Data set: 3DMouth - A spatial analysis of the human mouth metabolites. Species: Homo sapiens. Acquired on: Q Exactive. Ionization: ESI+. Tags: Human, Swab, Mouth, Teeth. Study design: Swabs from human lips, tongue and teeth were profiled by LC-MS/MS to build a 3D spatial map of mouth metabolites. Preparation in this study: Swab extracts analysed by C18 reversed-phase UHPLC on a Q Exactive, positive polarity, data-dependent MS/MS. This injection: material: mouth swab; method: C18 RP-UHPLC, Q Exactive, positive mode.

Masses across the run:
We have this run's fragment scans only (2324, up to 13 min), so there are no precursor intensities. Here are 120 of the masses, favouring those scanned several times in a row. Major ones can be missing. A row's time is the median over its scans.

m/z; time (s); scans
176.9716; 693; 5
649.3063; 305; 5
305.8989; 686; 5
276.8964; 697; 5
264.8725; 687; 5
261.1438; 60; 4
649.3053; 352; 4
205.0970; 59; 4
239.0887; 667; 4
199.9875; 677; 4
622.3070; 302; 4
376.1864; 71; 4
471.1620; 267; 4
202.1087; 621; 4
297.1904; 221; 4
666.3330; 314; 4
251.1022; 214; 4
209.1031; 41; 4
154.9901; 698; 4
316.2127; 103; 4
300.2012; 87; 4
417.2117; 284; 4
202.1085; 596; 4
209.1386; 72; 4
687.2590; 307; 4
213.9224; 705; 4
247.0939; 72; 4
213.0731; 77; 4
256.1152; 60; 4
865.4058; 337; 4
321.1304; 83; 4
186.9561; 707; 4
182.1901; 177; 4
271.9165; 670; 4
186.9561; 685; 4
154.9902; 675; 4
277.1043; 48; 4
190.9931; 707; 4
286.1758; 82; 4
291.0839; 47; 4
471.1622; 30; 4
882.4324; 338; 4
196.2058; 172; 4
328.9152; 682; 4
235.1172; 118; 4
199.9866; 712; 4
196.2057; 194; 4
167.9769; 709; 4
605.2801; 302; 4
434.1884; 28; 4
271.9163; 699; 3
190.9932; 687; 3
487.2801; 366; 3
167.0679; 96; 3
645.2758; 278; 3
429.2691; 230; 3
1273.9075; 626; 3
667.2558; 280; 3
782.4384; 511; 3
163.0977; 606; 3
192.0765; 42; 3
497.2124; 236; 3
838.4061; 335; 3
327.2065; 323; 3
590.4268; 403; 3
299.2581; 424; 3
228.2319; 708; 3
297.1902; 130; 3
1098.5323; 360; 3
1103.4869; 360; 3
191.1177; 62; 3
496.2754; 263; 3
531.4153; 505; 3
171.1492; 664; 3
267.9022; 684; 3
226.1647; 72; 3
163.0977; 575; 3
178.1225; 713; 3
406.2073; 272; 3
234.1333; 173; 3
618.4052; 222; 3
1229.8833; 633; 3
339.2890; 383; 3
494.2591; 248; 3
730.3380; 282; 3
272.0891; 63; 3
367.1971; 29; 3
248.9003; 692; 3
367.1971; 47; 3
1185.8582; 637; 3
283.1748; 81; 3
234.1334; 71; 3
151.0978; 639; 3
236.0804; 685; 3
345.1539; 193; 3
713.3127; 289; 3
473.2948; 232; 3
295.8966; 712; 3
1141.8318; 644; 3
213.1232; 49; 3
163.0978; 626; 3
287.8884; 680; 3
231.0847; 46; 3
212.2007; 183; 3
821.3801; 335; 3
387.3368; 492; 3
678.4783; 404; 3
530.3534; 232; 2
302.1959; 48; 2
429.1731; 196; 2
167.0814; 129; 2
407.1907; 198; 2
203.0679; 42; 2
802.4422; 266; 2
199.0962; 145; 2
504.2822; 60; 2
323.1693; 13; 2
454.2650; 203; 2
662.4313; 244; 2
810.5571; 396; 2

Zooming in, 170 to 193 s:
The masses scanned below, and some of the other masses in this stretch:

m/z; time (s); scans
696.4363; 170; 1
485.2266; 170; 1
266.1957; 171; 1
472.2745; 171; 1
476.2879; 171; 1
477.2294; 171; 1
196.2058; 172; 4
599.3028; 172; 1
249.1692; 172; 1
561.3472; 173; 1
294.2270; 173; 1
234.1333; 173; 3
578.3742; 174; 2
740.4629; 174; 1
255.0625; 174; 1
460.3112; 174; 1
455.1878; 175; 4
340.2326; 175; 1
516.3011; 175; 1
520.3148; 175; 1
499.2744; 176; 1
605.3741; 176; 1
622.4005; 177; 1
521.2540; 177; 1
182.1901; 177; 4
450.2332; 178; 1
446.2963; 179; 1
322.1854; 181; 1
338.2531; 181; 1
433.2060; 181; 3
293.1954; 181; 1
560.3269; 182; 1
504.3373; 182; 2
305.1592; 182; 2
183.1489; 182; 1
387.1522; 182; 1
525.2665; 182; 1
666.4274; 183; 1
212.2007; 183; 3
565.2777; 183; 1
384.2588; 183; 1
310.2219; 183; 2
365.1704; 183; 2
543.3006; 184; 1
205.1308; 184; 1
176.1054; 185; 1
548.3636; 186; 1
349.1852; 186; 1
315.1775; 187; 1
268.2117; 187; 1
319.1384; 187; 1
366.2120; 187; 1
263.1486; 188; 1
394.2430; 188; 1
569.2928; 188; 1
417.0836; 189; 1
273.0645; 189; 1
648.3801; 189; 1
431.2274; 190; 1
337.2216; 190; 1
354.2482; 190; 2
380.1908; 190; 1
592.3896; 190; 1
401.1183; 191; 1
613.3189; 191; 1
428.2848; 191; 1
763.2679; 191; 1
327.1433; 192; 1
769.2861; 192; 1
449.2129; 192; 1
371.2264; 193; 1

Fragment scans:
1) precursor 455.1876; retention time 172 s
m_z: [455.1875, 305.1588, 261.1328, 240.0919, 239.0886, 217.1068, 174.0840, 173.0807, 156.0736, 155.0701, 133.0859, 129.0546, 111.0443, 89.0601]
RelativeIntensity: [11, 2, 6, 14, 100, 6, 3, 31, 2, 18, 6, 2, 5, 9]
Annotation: Ion formula probably C20H32NaO10+.
Peak formulas, by exact mass:
m/z 89.0601 C4H9O2+
m/z 111.0443 C6H7O2+
m/z 133.0859 C6H13O3+
m/z 173.0807 C8H13O4+
m/z 217.1068 C10H17O5+
m/z 239.0886 C10H16NaO5+
m/z 261.1328 C12H21O6+
m/z 455.1875 C20H32NaO10+ precursor

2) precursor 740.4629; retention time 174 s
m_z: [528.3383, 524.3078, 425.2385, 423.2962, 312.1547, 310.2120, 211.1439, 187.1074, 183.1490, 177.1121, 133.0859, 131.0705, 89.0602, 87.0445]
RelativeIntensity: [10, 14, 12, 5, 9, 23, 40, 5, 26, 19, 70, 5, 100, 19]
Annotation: [M+NH4]+ of C32H66O17, probably HO-PEG16-OH, OCCOCCOCCOCCOCCOCCOCCOCCOCCOCCOCCOCCOCCOCCOCCOCCO.
Chance of each structure for C32H66O17 [M+NH4]+:
HO-PEG16-OH, OCCOCCOCCOCCOCCOCCOCCOCCOCCOCCOCCOCCOCCOCCOCCOCCO (0.79)
none of these (0.21)
Peak formulas, by exact mass:
m/z 87.0445 C4H7O2+
m/z 89.0602 C4H9O2+
m/z 131.0705 C6H11O3+
m/z 133.0859 C6H13O3+
m/z 177.1121 C8H17O4+

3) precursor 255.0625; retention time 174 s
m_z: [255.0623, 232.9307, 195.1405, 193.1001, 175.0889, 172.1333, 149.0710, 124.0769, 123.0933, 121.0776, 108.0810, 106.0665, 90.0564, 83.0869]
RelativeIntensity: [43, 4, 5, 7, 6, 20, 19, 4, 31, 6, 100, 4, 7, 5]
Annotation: Ion formula C10H16KO5+; adduct and structure open. This ion alone may not settle the call. Some main peaks are unassigned, so the spectrum may be mixed.

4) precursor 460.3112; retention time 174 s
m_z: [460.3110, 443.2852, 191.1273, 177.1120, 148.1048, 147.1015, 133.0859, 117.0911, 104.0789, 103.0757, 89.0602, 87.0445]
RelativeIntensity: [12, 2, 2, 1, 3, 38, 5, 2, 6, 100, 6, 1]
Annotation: [M+NH4]+ of C20H42O10, probably COCCOCCOCCOCCOCCOCCOCCOCCOCCOC.
Chance of each structure for C20H42O10 [M+NH4]+:
COCCOCCOCCOCCOCCOCCOCCOCCOCCOC (0.74)
none of these (0.26)
Peak formulas, by exact mass:
m/z 89.0602 C4H9O2+
m/z 103.0757 C5H11O2+
m/z 133.0859 C6H13O3+
m/z 147.1015 C7H15O3+
m/z 460.3110 C20H46NO10+ precursor

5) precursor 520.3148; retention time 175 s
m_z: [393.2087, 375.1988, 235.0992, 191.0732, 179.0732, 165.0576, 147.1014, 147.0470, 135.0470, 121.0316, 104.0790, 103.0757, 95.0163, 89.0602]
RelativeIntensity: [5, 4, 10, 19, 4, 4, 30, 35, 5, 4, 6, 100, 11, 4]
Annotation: Ion formula probably C22H50NO10S+.
Peak formulas, by exact mass:
m/z 95.0163 C2H7O2S+
m/z 103.0757 C5H11O2+
m/z 135.0470 C5H11O2S+
m/z 147.0470 C6H11O2S+
m/z 147.1014 C7H15O3+

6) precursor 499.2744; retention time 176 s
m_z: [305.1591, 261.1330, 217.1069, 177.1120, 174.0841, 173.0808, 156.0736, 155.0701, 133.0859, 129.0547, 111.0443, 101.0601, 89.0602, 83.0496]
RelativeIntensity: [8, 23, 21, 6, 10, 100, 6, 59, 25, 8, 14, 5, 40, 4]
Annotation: Tentatively O=C(O)CCCCC(=O)OCCOCCOCCOCCOCCOCCOCCOCCO or a related isomer (C22H42O12, [M+H]+).
Chance of each structure for C22H42O12 [M+H]+:
O=C(O)CCCCC(=O)OCCOCCOCCOCCOCCOCCOCCOCCO (0.40)
O=C(CCCCC(=O)OCCOCCOCCOCCO)OCCOCCOCCOCCO (0.04)
none of these (0.56)
Peak formulas, by exact mass:
m/z 83.0496 C5H7O+
m/z 89.0602 C4H9O2+
m/z 101.0601 C5H9O2+
m/z 111.0443 C6H7O2+
m/z 129.0547 C6H9O3+
m/z 133.0859 C6H13O3+
m/z 173.0808 C8H13O4+
m/z 177.1120 C8H17O4+
m/z 217.1069 C10H17O5+
m/z 261.1330 C12H21O6+
m/z 305.1591 C14H25O7+

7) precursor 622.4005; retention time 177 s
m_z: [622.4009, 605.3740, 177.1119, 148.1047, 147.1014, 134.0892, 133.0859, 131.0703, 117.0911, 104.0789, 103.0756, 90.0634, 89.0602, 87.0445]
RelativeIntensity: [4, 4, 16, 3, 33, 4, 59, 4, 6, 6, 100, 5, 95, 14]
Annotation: Tentatively COCCOCCOCCOCCOCCOCCOCCOCCOCCOCCOCCOCCOCCO (C27H56O14, [M+NH4]+).
Chance of each structure for C27H56O14 [M+NH4]+:
COCCOCCOCCOCCOCCOCCOCCOCCOCCOCCOCCOCCOCCO (0.65)
none of these (0.35)
Peak formulas, by exact mass:
m/z 87.0445 C4H7O2+
m/z 89.0602 C4H9O2+
m/z 103.0756 C5H11O2+
m/z 117.0911 C6H13O2+
m/z 131.0703 C6H11O3+
m/z 133.0859 C6H13O3+
m/z 147.1014 C7H15O3+
m/z 177.1119 C8H17O4+
m/z 605.3740 C27H57O14+ (loss of NH3)
m/z 622.4009 C27H60NO14+ precursor

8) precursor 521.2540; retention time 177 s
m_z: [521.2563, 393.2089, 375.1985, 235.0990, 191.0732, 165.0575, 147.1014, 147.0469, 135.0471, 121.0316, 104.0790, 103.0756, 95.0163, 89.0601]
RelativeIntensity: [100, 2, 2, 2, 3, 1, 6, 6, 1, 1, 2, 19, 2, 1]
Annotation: Likely formula C22H42O12 ([M+Na]+, ion C22H42NaO12+). This ion alone may not settle the call.
Peak formulas, by exact mass:
m/z 89.0601 C4H9O2+
m/z 103.0756 C5H11O2+
m/z 147.1014 C7H15O3+
m/z 375.1985 C16H32NaO8+
m/z 393.2089 C16H34NaO9+
m/z 521.2563 C22H42NaO12+ precursor

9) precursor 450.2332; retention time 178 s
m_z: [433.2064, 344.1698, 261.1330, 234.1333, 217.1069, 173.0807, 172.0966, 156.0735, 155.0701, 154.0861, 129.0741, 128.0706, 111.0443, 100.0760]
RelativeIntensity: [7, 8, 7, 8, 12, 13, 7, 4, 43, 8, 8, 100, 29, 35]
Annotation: Ion formula probably C20H36NO10+.
Peak formulas, by exact mass:
m/z 111.0443 C6H7O2+
m/z 154.0861 C8H12NO2+
m/z 172.0966 C8H14NO3+
m/z 173.0807 C8H13O4+
m/z 217.1069 C10H17O5+
m/z 234.1333 C10H20NO5+
m/z 261.1330 C12H21O6+
m/z 344.1698 C16H26NO7+
m/z 433.2064 C20H33O10+ (loss of NH3)

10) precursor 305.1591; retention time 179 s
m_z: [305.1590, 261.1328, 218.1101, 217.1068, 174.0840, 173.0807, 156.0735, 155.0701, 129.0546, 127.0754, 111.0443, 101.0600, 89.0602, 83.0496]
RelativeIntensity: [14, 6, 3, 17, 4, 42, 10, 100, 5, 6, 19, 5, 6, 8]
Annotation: Likely formula C14H24O7 ([M+H]+, ion C14H25O7+).
Chance of each structure:
1,4,7,10,13-pentaoxacyclononadecane-14,19-dione, O=C1CCCCC(=O)OCCOCCOCCOCCO1 as [M+H]+ (0.37)
bis[2-(2-hydroxyethoxy)ethyl] hexanedioate, O=C(CCCCC(=O)OCCOCCO)OCCOCCO as [M+H-H2O]+ (0.08)
none of these (0.55)
Peak formulas, by exact mass:
m/z 83.0496 C5H7O+
m/z 89.0602 C4H9O2+
m/z 101.0600 C5H9O2+
m/z 111.0443 C6H7O2+
m/z 127.0754 C7H11O2+
m/z 129.0546 C6H9O3+
m/z 173.0807 C8H13O4+
m/z 217.1068 C10H17O5+ (loss of C4H8O2)
m/z 261.1328 C12H21O6+ (loss of C2H4O)
m/z 305.1590 C14H25O7+ precursor

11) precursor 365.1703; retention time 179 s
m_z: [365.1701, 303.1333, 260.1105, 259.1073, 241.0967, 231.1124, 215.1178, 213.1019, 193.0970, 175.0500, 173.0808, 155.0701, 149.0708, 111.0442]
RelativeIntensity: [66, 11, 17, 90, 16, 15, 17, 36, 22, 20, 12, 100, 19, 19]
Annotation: Likely formula C18H24N2O6 ([M+H]+, ion C18H25N2O6+).
Peak formulas, by exact mass:
m/z 111.0442 C6H7O2+
m/z 149.0708 C8H9N2O+
m/z 173.0808 C8H13O4+
m/z 175.0500 C9H7N2O2+
m/z 193.0970 C10H13N2O2+
m/z 213.1019 C13H13N2O+
m/z 215.1178 C13H15N2O+
m/z 231.1124 C13H15N2O2+
m/z 259.1073 C14H15N2O3+
m/z 303.1333 C16H19N2O4+ (loss of C2H6O2)
m/z 365.1701 C18H25N2O6+ precursor

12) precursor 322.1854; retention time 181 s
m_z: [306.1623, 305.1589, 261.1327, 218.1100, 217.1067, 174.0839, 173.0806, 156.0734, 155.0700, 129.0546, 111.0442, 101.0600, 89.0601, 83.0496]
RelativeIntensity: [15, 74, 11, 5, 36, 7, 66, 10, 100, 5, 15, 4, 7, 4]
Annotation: Appears at about the same time as scan 10, and together they fit one molecule, C14H24O7, as [M+H]+ there and [M+NH4]+ here. Tentatively 1,4,7,10,13-pentaoxacyclononadecane-14,19-dione, O=C1CCCCC(=O)OCCOCCOCCOCCO1 (C14H24O7, [M+NH4]+).
Chance of each structure for C14H24O7 [M+NH4]+:
1,4,7,10,13-pentaoxacyclononadecane-14,19-dione, O=C1CCCCC(=O)OCCOCCOCCOCCO1 (0.53)
none of these (0.47)
Peak formulas, by exact mass:
m/z 83.0496 C5H7O+
m/z 89.0601 C4H9O2+
m/z 111.0442 C6H7O2+
m/z 129.0546 C6H9O3+
m/z 173.0806 C8H13O4+
m/z 217.1067 C10H17O5+
m/z 261.1327 C12H21O6+ (loss of C2H7NO)
m/z 305.1589 C14H25O7+ (loss of NH3)

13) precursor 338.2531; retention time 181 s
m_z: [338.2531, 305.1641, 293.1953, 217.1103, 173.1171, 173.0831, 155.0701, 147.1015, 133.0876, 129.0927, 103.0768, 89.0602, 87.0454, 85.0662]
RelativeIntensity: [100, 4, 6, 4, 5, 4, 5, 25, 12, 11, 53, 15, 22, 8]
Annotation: Ion formula probably C16H36NO6+. A better scan would help confirm this.

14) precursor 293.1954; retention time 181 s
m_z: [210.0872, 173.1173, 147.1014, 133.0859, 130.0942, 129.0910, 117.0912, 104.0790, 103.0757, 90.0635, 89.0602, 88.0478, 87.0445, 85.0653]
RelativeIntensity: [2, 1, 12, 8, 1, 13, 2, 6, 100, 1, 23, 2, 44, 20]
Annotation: Likely formula C14H28O6 ([M+H]+, ion C14H29O6+).
Chance of each structure for C14H28O6 [M+H]+:
C=CCOCCOCCOCCOCCOCCOC (0.47)
2,12-dimethyl-1,4,7,10,13,16-hexaoxacyclooctadecane, CC1COCCOCCOCC(C)OCCOCCO1 (0.03)
none of these (0.50)
Peak formulas, by exact mass:
m/z 85.0653 C5H9O+
m/z 87.0445 C4H7O2+
m/z 89.0602 C4H9O2+
m/z 103.0757 C5H11O2+
m/z 129.0910 C7H13O2+
m/z 133.0859 C6H13O3+
m/z 147.1014 C7H15O3+

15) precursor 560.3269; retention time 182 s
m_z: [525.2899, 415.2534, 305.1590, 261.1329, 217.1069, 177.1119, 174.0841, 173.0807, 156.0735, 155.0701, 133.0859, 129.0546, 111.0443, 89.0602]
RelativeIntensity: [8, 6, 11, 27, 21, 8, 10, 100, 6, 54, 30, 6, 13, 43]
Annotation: Tentatively O=C(O)CCCCC(=O)OCCOCCOCCOCCOCCOCCOCCOCCOCCO or a related isomer (C24H46O13, [M+NH4]+).
Chance of each structure for C24H46O13 [M+NH4]+:
O=C(O)CCCCC(=O)OCCOCCOCCOCCOCCOCCOCCOCCOCCO (0.41)
none of these (0.59)
Peak formulas, by exact mass:
m/z 89.0602 C4H9O2+
m/z 111.0443 C6H7O2+
m/z 129.0546 C6H9O3+
m/z 133.0859 C6H13O3+
m/z 173.0807 C8H13O4+
m/z 177.1119 C8H17O4+
m/z 217.1069 C10H17O5+
m/z 261.1329 C12H21O6+
m/z 305.1590 C14H25O7+
m/z 415.2534 C18H39O10+
m/z 525.2899 C24H45O12+ (loss of H2O + NH3)

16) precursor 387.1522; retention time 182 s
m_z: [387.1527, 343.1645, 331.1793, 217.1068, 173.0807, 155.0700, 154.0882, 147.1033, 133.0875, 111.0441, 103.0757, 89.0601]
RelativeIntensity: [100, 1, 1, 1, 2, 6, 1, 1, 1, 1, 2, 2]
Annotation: Appears at about the same time as scan 11, and the two masses fit one molecule, C18H24N2O6, as [M+H]+ there and [M+Na]+ here. The ion is then C18H24N2NaO6+.
Peak formulas, by exact mass:
m/z 89.0601 C4H9O2+
m/z 103.0757 C5H11O2+
m/z 111.0441 C6H7O2+
m/z 173.0807 C8H13O4+
m/z 217.1068 C10H17O5+
m/z 343.1645 C17H24N2NaO4+ (loss of CO2)
m/z 387.1527 C18H24N2NaO6+ precursor

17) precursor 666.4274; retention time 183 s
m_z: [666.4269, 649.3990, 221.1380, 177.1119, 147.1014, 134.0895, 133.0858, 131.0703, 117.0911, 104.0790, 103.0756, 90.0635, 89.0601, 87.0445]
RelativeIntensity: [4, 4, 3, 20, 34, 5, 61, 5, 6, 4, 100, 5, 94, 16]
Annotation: [M+NH4]+ of C29H60O15, probably COCCOCCOCCOCCOCCOCCOCCOCCOCCOCCOCCOCCOCCOCCO. Likely class: Organooxygen compounds.
Chance of each structure for C29H60O15 [M+NH4]+:
COCCOCCOCCOCCOCCOCCOCCOCCOCCOCCOCCOCCOCCOCCO (0.72)
none of these (0.28)
Peak formulas, by exact mass:
m/z 87.0445 C4H7O2+
m/z 89.0601 C4H9O2+
m/z 103.0756 C5H11O2+
m/z 117.0911 C6H13O2+
m/z 131.0703 C6H11O3+
m/z 133.0858 C6H13O3+
m/z 147.1014 C7H15O3+
m/z 177.1119 C8H17O4+
m/z 649.3990 C29H61O15+ (loss of NH3)
m/z 666.4269 C29H64NO15+ precursor

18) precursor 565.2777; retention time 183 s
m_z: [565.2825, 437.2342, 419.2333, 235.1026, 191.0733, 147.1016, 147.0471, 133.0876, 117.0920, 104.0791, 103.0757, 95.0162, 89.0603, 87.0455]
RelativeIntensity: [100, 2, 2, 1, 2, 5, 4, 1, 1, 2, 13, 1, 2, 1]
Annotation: Low-mass fragments fit 103.0757 C5H11O2+, 89.0603 C4H9O2+.

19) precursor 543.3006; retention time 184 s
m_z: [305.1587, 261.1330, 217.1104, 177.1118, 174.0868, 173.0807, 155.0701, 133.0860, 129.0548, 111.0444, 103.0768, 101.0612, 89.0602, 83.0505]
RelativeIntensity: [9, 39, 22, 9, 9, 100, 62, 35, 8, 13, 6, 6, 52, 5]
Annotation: Comes out with scan 15, and together they fit one molecule, C24H46O13, as [M+NH4]+ there and [M+H]+ here. Tentatively O=C(O)CCCCC(=O)OCCOCCOCCOCCOCCOCCOCCOCCOCCO (C24H46O13, [M+H]+).
Chance of each structure for C24H46O13 [M+H]+:
O=C(O)CCCCC(=O)OCCOCCOCCOCCOCCOCCOCCOCCOCCO (0.52)
none of these (0.48)
Peak formulas, by exact mass:
m/z 89.0602 C4H9O2+
m/z 111.0444 C6H7O2+
m/z 129.0548 C6H9O3+
m/z 133.0860 C6H13O3+
m/z 173.0807 C8H13O4+
m/z 177.1118 C8H17O4+
m/z 261.1330 C12H21O6+
m/z 305.1587 C14H25O7+

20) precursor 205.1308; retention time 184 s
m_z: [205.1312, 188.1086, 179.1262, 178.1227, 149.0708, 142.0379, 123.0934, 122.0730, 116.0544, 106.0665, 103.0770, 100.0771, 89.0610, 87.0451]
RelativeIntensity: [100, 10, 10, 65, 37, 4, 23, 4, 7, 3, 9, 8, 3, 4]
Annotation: Ion formula C10H18N2NaO+; adduct and structure open. A better scan would help confirm this. Some main peaks are unassigned, so the spectrum may be mixed.

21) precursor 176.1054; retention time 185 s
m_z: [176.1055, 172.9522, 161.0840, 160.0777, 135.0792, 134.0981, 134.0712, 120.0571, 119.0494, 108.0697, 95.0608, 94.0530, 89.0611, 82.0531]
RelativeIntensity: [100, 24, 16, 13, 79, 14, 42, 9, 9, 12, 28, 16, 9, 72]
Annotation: Low-mass fragments fit 134.0712 C7H8N3+.

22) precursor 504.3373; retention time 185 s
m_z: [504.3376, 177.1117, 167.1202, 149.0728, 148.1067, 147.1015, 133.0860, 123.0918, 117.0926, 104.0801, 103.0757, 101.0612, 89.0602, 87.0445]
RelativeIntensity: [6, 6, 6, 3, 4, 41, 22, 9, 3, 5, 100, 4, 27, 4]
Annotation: Likely formula C22H46O11 ([M+NH4]+, ion C22H50NO11+).
Chance of each structure for C22H46O11 [M+NH4]+:
COCCOCCOCCOCCOCCOCCOCCOCCOCCOCCOC (0.27)
none of these (0.73)
Peak formulas, by exact mass:
m/z 87.0445 C4H7O2+
m/z 89.0602 C4H9O2+
m/z 103.0757 C5H11O2+
m/z 133.0860 C6H13O3+
m/z 147.1015 C7H15O3+
m/z 177.1117 C8H17O4+
m/z 504.3376 C22H50NO11+ precursor

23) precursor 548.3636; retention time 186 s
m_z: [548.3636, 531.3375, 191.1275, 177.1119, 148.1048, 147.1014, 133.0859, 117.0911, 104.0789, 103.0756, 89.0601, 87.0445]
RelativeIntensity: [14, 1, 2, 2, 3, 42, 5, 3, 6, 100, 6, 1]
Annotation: Tentatively COCCOCCOCCOCCOCCOCCOCCOCCOCCOCCOCCOC (C24H50O12, [M+NH4]+). Likely class: Organooxygen compounds.
Chance of each structure for C24H50O12 [M+NH4]+:
COCCOCCOCCOCCOCCOCCOCCOCCOCCOCCOCCOC (0.56)
none of these (0.44)
Peak formulas, by exact mass:
m/z 89.0601 C4H9O2+
m/z 103.0756 C5H11O2+
m/z 133.0859 C6H13O3+
m/z 147.1014 C7H15O3+
m/z 548.3636 C24H54NO12+ precursor

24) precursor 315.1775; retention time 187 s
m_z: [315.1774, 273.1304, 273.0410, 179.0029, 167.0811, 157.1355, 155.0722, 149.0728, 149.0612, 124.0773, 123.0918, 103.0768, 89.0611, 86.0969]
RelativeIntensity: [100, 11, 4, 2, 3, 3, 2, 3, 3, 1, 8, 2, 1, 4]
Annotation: Losses from the precursor: C3H6 to 273.1304. Low-mass fragments fit 123.0918 C7H11N2+, 86.0969 C5H12N+. Possible markers: 86.0969 (leucine or isoleucine immonium).

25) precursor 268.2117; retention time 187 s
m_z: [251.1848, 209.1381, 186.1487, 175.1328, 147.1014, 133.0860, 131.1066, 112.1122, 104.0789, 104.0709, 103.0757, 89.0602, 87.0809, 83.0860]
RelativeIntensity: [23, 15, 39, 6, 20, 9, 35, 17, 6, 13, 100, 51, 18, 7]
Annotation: Ion formula C12H30NO5+; adduct and structure open. Likely class: Organooxygen compounds.
Peak formulas, by exact mass:
m/z 83.0860 C6H11+
m/z 87.0809 C5H11O+
m/z 89.0602 C4H9O2+
m/z 103.0757 C5H11O2+
m/z 131.1066 C7H15O2+
m/z 133.0860 C6H13O3+
m/z 147.1014 C7H15O3+
m/z 175.1328 C9H19O3+
m/z 186.1487 C10H20NO2+
m/z 209.1381 C9H21O5+ (loss of C3H9N)
m/z 251.1848 C12H27O5+ (loss of NH3)

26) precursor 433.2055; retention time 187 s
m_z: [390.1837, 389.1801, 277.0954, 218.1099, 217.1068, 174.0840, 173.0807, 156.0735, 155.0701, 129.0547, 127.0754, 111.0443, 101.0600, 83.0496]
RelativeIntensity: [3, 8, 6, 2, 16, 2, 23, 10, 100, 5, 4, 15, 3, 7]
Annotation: Tentatively 1,4,7,14,17,20-hexaoxacyclohexacosane-8,13,21,26-tetrone, O=C1CCCCC(=O)OCCOCCOC(=O)CCCCC(=O)OCCOCCO1 (C20H32O10, [M+H]+).
Chance of each structure for C20H32O10 [M+H]+:
1,4,7,14,17,20-hexaoxacyclohexacosane-8,13,21,26-tetrone, O=C1CCCCC(=O)OCCOCCOC(=O)CCCCC(=O)OCCOCCO1 (0.67)
none of these (0.33)
Peak formulas, by exact mass:
m/z 83.0496 C5H7O+
m/z 111.0443 C6H7O2+
m/z 127.0754 C7H11O2+
m/z 129.0547 C6H9O3+
m/z 173.0807 C8H13O4+
m/z 217.1068 C10H17O5+
m/z 389.1801 C18H29O9+ (loss of C2H4O)

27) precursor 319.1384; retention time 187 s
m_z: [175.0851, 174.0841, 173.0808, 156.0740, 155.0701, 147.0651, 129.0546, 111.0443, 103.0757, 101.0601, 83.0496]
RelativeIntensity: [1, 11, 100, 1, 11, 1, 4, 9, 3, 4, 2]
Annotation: Likely formula C14H22O8 ([M+H]+, ion C14H23O8+).
Chance of each structure for C14H22O8 [M+H]+:
6-[2-(5-carboxypentanoyloxy)ethoxy]-6-oxohexanoic acid, O=C(O)CCCCC(=O)OCCOC(=O)CCCCC(=O)O (0.43)
none of these (0.57)
Peak formulas, by exact mass:
m/z 101.0601 C5H9O2+
m/z 111.0443 C6H7O2+
m/z 129.0546 C6H9O3+
m/z 173.0808 C8H13O4+

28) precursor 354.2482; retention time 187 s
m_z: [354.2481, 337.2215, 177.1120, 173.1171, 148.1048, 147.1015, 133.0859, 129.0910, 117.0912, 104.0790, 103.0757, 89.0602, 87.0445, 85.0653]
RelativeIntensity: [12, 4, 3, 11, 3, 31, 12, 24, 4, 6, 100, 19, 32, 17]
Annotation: Likely formula C16H32O7 ([M+NH4]+, ion C16H36NO7+).
Peak formulas, by exact mass:
m/z 85.0653 C5H9O+
m/z 87.0445 C4H7O2+
m/z 89.0602 C4H9O2+
m/z 103.0757 C5H11O2+
m/z 129.0910 C7H13O2+
m/z 133.0859 C6H13O3+
m/z 147.1015 C7H15O3+
m/z 173.1171 C9H17O3+
m/z 354.2481 C16H36NO7+ precursor

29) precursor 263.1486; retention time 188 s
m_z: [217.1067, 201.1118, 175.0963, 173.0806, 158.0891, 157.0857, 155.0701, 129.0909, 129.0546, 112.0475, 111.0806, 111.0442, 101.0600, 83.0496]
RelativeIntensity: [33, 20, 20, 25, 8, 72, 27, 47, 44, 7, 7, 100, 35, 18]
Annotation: Likely formula C12H22O6 ([M+H]+, ion C12H23O6+).
Chance of each structure for C12H22O6 [M+H]+:
CCOC(=O)CCCCC(=O)OCCOCCO (in silico) (0.21)
none of these (0.79)
Peak formulas, by exact mass:
m/z 83.0496 C5H7O+
m/z 101.0600 C5H9O2+
m/z 111.0442 C6H7O2+
m/z 111.0806 C7H11O+
m/z 129.0546 C6H9O3+
m/z 129.0909 C7H13O2+
m/z 157.0857 C8H13O3+
m/z 173.0806 C8H13O4+ (loss of C4H10O2)
m/z 175.0963 C8H15O4+ (loss of C4H8O2)
m/z 201.1118 C10H17O4+ (loss of C2H6O2)
m/z 217.1067 C10H17O5+ (loss of C2H6O)

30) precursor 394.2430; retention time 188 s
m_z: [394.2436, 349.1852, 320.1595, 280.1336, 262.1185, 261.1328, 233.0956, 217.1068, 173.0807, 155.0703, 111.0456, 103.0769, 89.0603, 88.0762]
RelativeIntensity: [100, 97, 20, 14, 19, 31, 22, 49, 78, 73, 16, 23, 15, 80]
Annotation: Ion formula probably C18H36NO8+. A better scan would help confirm this.
Peak formulas, by exact mass:
m/z 88.0762 C4H10NO+
m/z 89.0603 C4H9O2+
m/z 173.0807 C8H13O4+
m/z 217.1068 C10H17O5+
m/z 261.1328 C12H21O6+
m/z 349.1852 C16H29O8+ (loss of C2H7N)
m/z 394.2436 C18H36NO8+ precursor

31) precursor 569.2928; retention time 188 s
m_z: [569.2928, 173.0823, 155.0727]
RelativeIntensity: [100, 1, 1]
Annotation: Elutes with scan 23, and together they fit one molecule, C24H50O12, as [M+NH4]+ there and [M+K]+ here. So this ion is probably C24H50KO12+.

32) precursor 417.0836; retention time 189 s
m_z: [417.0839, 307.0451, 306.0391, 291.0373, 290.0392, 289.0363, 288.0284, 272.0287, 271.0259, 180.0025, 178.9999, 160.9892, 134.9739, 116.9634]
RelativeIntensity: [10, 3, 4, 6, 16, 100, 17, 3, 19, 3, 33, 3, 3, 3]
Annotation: Losses from the precursor: C6H10O4 to 271.0259. Candidate ion formulas, none certain: C15H24NaO8P2+, score 0.10.

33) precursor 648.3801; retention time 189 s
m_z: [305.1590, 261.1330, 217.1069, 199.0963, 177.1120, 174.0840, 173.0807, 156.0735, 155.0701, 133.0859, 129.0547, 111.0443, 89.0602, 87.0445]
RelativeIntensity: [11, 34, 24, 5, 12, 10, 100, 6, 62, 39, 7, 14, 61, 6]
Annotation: Likely formula C28H54O15 ([M+NH4]+, ion C28H58NO15+).
Chance of each structure for C28H54O15 [M+NH4]+:
O=C(O)CCCCC(=O)OCCOCCOCCOCCOCCOCCOCCOCCOCCOCCOCCO (0.43)
none of these (0.57)
Peak formulas, by exact mass:
m/z 87.0445 C4H7O2+
m/z 89.0602 C4H9O2+
m/z 111.0443 C6H7O2+
m/z 129.0547 C6H9O3+
m/z 133.0859 C6H13O3+
m/z 173.0807 C8H13O4+
m/z 177.1120 C8H17O4+
m/z 199.0963 C10H15O4+
m/z 217.1069 C10H17O5+
m/z 261.1330 C12H21O6+
m/z 305.1590 C14H25O7+

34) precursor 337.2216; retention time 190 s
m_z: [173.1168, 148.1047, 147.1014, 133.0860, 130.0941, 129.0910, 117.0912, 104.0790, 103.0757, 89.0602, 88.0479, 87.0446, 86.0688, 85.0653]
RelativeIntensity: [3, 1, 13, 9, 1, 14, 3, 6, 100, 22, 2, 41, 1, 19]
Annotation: Appears at about the same time as scan 28, and together they fit one molecule, C16H32O7, as [M+NH4]+ there and [M+H]+ here. That would make the ion C16H33O7+.
Chance of each structure for C16H32O7 [M+H]+:
C=CCOCCOCCOCCOCCOCCOCCOC (0.45)
none of these (0.55)
Peak formulas, by exact mass:
m/z 85.0653 C5H9O+
m/z 87.0446 C4H7O2+
m/z 89.0602 C4H9O2+
m/z 103.0757 C5H11O2+
m/z 129.0910 C7H13O2+
m/z 133.0860 C6H13O3+
m/z 147.1014 C7H15O3+

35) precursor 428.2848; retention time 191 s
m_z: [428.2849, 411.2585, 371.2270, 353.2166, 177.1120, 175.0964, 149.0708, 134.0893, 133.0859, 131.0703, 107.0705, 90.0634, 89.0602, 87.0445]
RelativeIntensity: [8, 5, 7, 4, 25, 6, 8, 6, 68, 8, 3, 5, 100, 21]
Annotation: Likely formula C19H38O9 ([M+NH4]+, ion C19H42NO9+).
Peak formulas, by exact mass:
m/z 87.0445 C4H7O2+
m/z 89.0602 C4H9O2+
m/z 131.0703 C6H11O3+
m/z 133.0859 C6H13O3+
m/z 175.0964 C8H15O4+
m/z 177.1120 C8H17O4+
m/z 371.2270 C16H35O9+ (loss of C3H7N)
m/z 411.2585 C19H39O9+ (loss of NH3)
m/z 428.2849 C19H42NO9+ precursor

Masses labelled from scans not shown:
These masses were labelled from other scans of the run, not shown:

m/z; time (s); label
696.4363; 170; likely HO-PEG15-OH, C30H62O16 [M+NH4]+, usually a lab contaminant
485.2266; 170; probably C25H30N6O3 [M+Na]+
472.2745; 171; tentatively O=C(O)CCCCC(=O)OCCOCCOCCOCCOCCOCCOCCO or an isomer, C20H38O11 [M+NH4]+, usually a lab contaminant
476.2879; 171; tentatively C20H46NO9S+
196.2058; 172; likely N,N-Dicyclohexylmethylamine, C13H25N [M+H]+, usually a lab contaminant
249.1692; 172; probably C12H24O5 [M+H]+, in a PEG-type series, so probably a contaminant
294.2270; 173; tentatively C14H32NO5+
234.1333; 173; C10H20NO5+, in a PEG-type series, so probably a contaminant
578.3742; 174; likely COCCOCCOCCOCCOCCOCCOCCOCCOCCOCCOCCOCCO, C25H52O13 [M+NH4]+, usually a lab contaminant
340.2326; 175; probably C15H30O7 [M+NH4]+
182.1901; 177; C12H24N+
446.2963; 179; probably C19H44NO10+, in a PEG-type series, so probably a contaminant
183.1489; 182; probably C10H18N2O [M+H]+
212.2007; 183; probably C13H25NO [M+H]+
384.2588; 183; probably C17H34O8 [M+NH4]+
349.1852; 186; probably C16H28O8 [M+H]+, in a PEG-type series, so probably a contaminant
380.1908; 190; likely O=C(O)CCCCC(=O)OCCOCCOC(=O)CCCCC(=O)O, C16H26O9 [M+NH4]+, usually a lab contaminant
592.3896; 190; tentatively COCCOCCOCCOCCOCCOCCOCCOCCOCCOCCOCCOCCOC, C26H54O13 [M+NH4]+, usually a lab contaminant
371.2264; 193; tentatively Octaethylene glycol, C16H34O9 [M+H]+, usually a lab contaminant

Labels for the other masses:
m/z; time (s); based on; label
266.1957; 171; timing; probably [M+NH4]+ of the molecule that gives 249.1692 (C12H24O5), in a PEG-type series, so probably a contaminant
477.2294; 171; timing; probably [M+Na]+ of the molecule that gives 472.2745 (tentatively O=C(O)CCCCC(=O)OCCOCCOCCOCCOCCOCCOCCO or an isomer), usually a lab contaminant
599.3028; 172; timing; probably [M+K]+ of the molecule that gives 578.3742 (likely COCCOCCOCCOCCOCCOCCOCCOCCOCCOCCOCCOCCO), usually a lab contaminant
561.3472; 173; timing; probably [M+H]+ of the molecule that gives 578.3742 (likely COCCOCCOCCOCCOCCOCCOCCOCCOCCOCCOCCOCCO), usually a lab contaminant
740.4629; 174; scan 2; likely HO-PEG16-OH, C32H66O17 [M+NH4]+, usually a lab contaminant
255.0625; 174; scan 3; probably C10H16KO5+ (the spectrum may be mixed)
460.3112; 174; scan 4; likely COCCOCCOCCOCCOCCOCCOCCOCCOCCOC, C20H42O10 [M+NH4]+, usually a lab contaminant
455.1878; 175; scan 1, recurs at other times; tentatively C20H32NaO10+ (perhaps background, or a peak's tail)
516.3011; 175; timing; probably [M+NH4]+ of the molecule that gives 499.2744 (tentatively O=C(O)CCCCC(=O)OCCOCCOCCOCCOCCOCCOCCOCCO or an isomer), usually a lab contaminant
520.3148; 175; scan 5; tentatively C22H50NO10S+
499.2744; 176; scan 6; tentatively O=C(O)CCCCC(=O)OCCOCCOCCOCCOCCOCCOCCOCCO or an isomer, C22H42O12 [M+H]+, usually a lab contaminant
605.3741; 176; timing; probably [M+H]+ of the molecule that gives 622.4005 (tentatively COCCOCCOCCOCCOCCOCCOCCOCCOCCOCCOCCOCCOCCO), usually a lab contaminant
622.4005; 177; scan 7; tentatively COCCOCCOCCOCCOCCOCCOCCOCCOCCOCCOCCOCCOCCO, C27H56O14 [M+NH4]+, usually a lab contaminant
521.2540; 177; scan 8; probably C22H42O12 [M+Na]+
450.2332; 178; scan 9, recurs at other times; tentatively C20H36NO10+ (perhaps background, or a peak's tail)
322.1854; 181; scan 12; tentatively 1,4,7,10,13-pentaoxacyclononadecane-14,19-dione, C14H24O7 [M+NH4]+, usually a lab contaminant
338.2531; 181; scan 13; tentatively C16H36NO6+
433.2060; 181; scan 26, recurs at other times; tentatively 1,4,7,14,17,20-hexaoxacyclohexacosane-8,13,21,26-tetrone, C20H32O10 [M+H]+, usually a lab contaminant (perhaps background, or a peak's tail)
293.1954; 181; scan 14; probably C14H28O6 [M+H]+, in a PEG-type series, so probably a contaminant
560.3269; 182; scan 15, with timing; probably [M+NH4]+ of the molecule that gives 543.3006 (tentatively O=C(O)CCCCC(=O)OCCOCCOCCOCCOCCOCCOCCOCCOCCO), usually a lab contaminant
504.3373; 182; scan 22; probably C22H46O11 [M+NH4]+, in a PEG-type series, so probably a contaminant
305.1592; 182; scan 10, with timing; probably [M+H]+ of the molecule that gives 322.1854 (C14H24O7), usually a lab contaminant
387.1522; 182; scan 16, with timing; probably [M+Na]+ of the molecule that gives 365.1704 (C18H24N2O6)
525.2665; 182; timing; probably [M+K]+ of the molecule that gives 504.3373 (C22H46O11), in a PEG-type series, so probably a contaminant
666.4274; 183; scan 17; likely COCCOCCOCCOCCOCCOCCOCCOCCOCCOCCOCCOCCOCCOCCO, C29H60O15 [M+NH4]+, usually a lab contaminant
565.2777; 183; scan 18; unknown
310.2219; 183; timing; probably [M+NH4]+ of the molecule that gives 293.1954 (C14H28O6), in a PEG-type series, so probably a contaminant
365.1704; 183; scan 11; probably C18H24N2O6 [M+H]+
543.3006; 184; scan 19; tentatively O=C(O)CCCCC(=O)OCCOCCOCCOCCOCCOCCOCCOCCOCCO, C24H46O13 [M+H]+, usually a lab contaminant
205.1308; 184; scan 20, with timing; probably [M+Na]+ of the molecule that gives 183.1489 (C10H18N2O)
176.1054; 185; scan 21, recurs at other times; unknown (perhaps background, or a peak's tail)
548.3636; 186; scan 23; tentatively COCCOCCOCCOCCOCCOCCOCCOCCOCCOCCOCCOC, C24H50O12 [M+NH4]+, usually a lab contaminant
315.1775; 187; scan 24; unknown
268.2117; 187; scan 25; C12H30NO5+, in a PEG-type series, so probably a contaminant
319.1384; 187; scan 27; probably C14H22O8 [M+H]+, in a PEG-type series, so probably a contaminant
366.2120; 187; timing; probably [M+NH4]+ of the molecule that gives 349.1852 (C16H28O8), in a PEG-type series, so probably a contaminant
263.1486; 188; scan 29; probably C12H22O6 [M+H]+
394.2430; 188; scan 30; tentatively C18H36NO8+
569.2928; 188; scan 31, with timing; probably [M+K]+ of the molecule that gives 548.3636 (tentatively COCCOCCOCCOCCOCCOCCOCCOCCOCCOCCOCCOC), usually a lab contaminant
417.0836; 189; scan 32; unknown
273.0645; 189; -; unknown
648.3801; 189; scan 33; probably C28H54O15 [M+NH4]+
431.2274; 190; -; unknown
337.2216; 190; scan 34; probably C16H32O7 [M+H]+, in a PEG-type series, so probably a contaminant
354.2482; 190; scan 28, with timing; probably [M+NH4]+ of the molecule that gives 337.2216 (C16H32O7), in a PEG-type series, so probably a contaminant
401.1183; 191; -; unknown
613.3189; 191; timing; probably [M+K]+ of the molecule that gives 592.3896 (tentatively COCCOCCOCCOCCOCCOCCOCCOCCOCCOCCOCCOCCOC), usually a lab contaminant
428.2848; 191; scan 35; probably C19H38O9 [M+NH4]+
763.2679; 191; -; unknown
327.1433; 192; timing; probably [M+H-2H2O]+ of the molecule that gives 380.1908 (likely O=C(O)CCCCC(=O)OCCOCCOC(=O)CCCCC(=O)O), usually a lab contaminant
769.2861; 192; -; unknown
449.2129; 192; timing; probably [M+K]+ of the molecule that gives 428.2848 (C19H38O9)

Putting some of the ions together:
- At 171 s, 2 masses probably come from one molecule, tentatively O=C(O)CCCCC(=O)OCCOCCOCCOCCOCCOCCOCCO or an isomer (C20H38O11), usually a lab contaminant: 472.2745 [M+NH4]+ and 477.2294 [M+Na]+.
- At 172 s, 2 masses probably come from one molecule, C12H24O5, in a PEG-type series, so probably a contaminant: 249.1692 [M+H]+ and 266.1957 [M+NH4]+.
- At 174 s, 3 masses probably come from one molecule, likely COCCOCCOCCOCCOCCOCCOCCOCCOCCOCCOCCOCCO (C25H52O13), usually a lab contaminant: 578.3742 [M+NH4]+, 561.3472 [M+H]+ and 599.3028 [M+K]+.
- At 176 s, 2 masses probably come from one molecule, tentatively O=C(O)CCCCC(=O)OCCOCCOCCOCCOCCOCCOCCOCCO or an isomer (C22H42O12), usually a lab contaminant: 499.2744 [M+H]+ and 516.3011 [M+NH4]+.
- At 177 s, 2 masses probably come from one molecule, tentatively COCCOCCOCCOCCOCCOCCOCCOCCOCCOCCOCCOCCOCCO (C27H56O14), usually a lab contaminant: 622.4005 [M+NH4]+ and 605.3741 [M+H]+.
- At 181 s, 2 masses probably come from one molecule, tentatively 1,4,7,10,13-pentaoxacyclononadecane-14,19-dione (C14H24O7), usually a lab contaminant: 322.1854 [M+NH4]+ and 305.1592 [M+H]+.
- At 181 s, 2 masses probably come from one molecule, C14H28O6, in a PEG-type series, so probably a contaminant: 293.1954 [M+H]+ and 310.2219 [M+NH4]+.
- At 182 s, 2 masses probably come from one molecule, C22H46O11, in a PEG-type series, so probably a contaminant: 504.3373 [M+NH4]+ and 525.2665 [M+K]+.
- At 182 s, 2 masses probably come from one molecule, C10H18N2O: 183.1489 [M+H]+ and 205.1308 [M+Na]+.
- At 183 s, 2 masses probably come from one molecule, C18H24N2O6: 365.1704 [M+H]+ and 387.1522 [M+Na]+.
- At 184 s, 2 masses probably come from one molecule, tentatively O=C(O)CCCCC(=O)OCCOCCOCCOCCOCCOCCOCCOCCOCCO (C24H46O13), usually a lab contaminant: 543.3006 [M+H]+ and 560.3269 [M+NH4]+.
- At 186 s, 2 masses probably come from one molecule, tentatively COCCOCCOCCOCCOCCOCCOCCOCCOCCOCCOCCOC (C24H50O12), usually a lab contaminant: 548.3636 [M+NH4]+ and 569.2928 [M+K]+.
- At 186 s, 2 masses probably come from one molecule, C16H28O8, in a PEG-type series, so probably a contaminant: 349.1852 [M+H]+ and 366.2120 [M+NH4]+.
- At 190 s, 2 masses probably come from one molecule, C16H32O7, in a PEG-type series, so probably a contaminant: 337.2216 [M+H]+ and 354.2482 [M+NH4]+.
- At 190 s, 2 masses probably come from one molecule, likely O=C(O)CCCCC(=O)OCCOCCOC(=O)CCCCC(=O)O (C16H26O9), usually a lab contaminant: 380.1908 [M+NH4]+ and 327.1433 [M+H-2H2O]+.
- At 190 s, 2 masses probably come from one molecule, tentatively COCCOCCOCCOCCOCCOCCOCCOCCOCCOCCOCCOCCOC (C26H54O13), usually a lab contaminant: 592.3896 [M+NH4]+ and 613.3189 [M+K]+.
- At 191 s, 2 masses probably come from one molecule, C19H38O9: 428.2848 [M+NH4]+ and 449.2129 [M+K]+.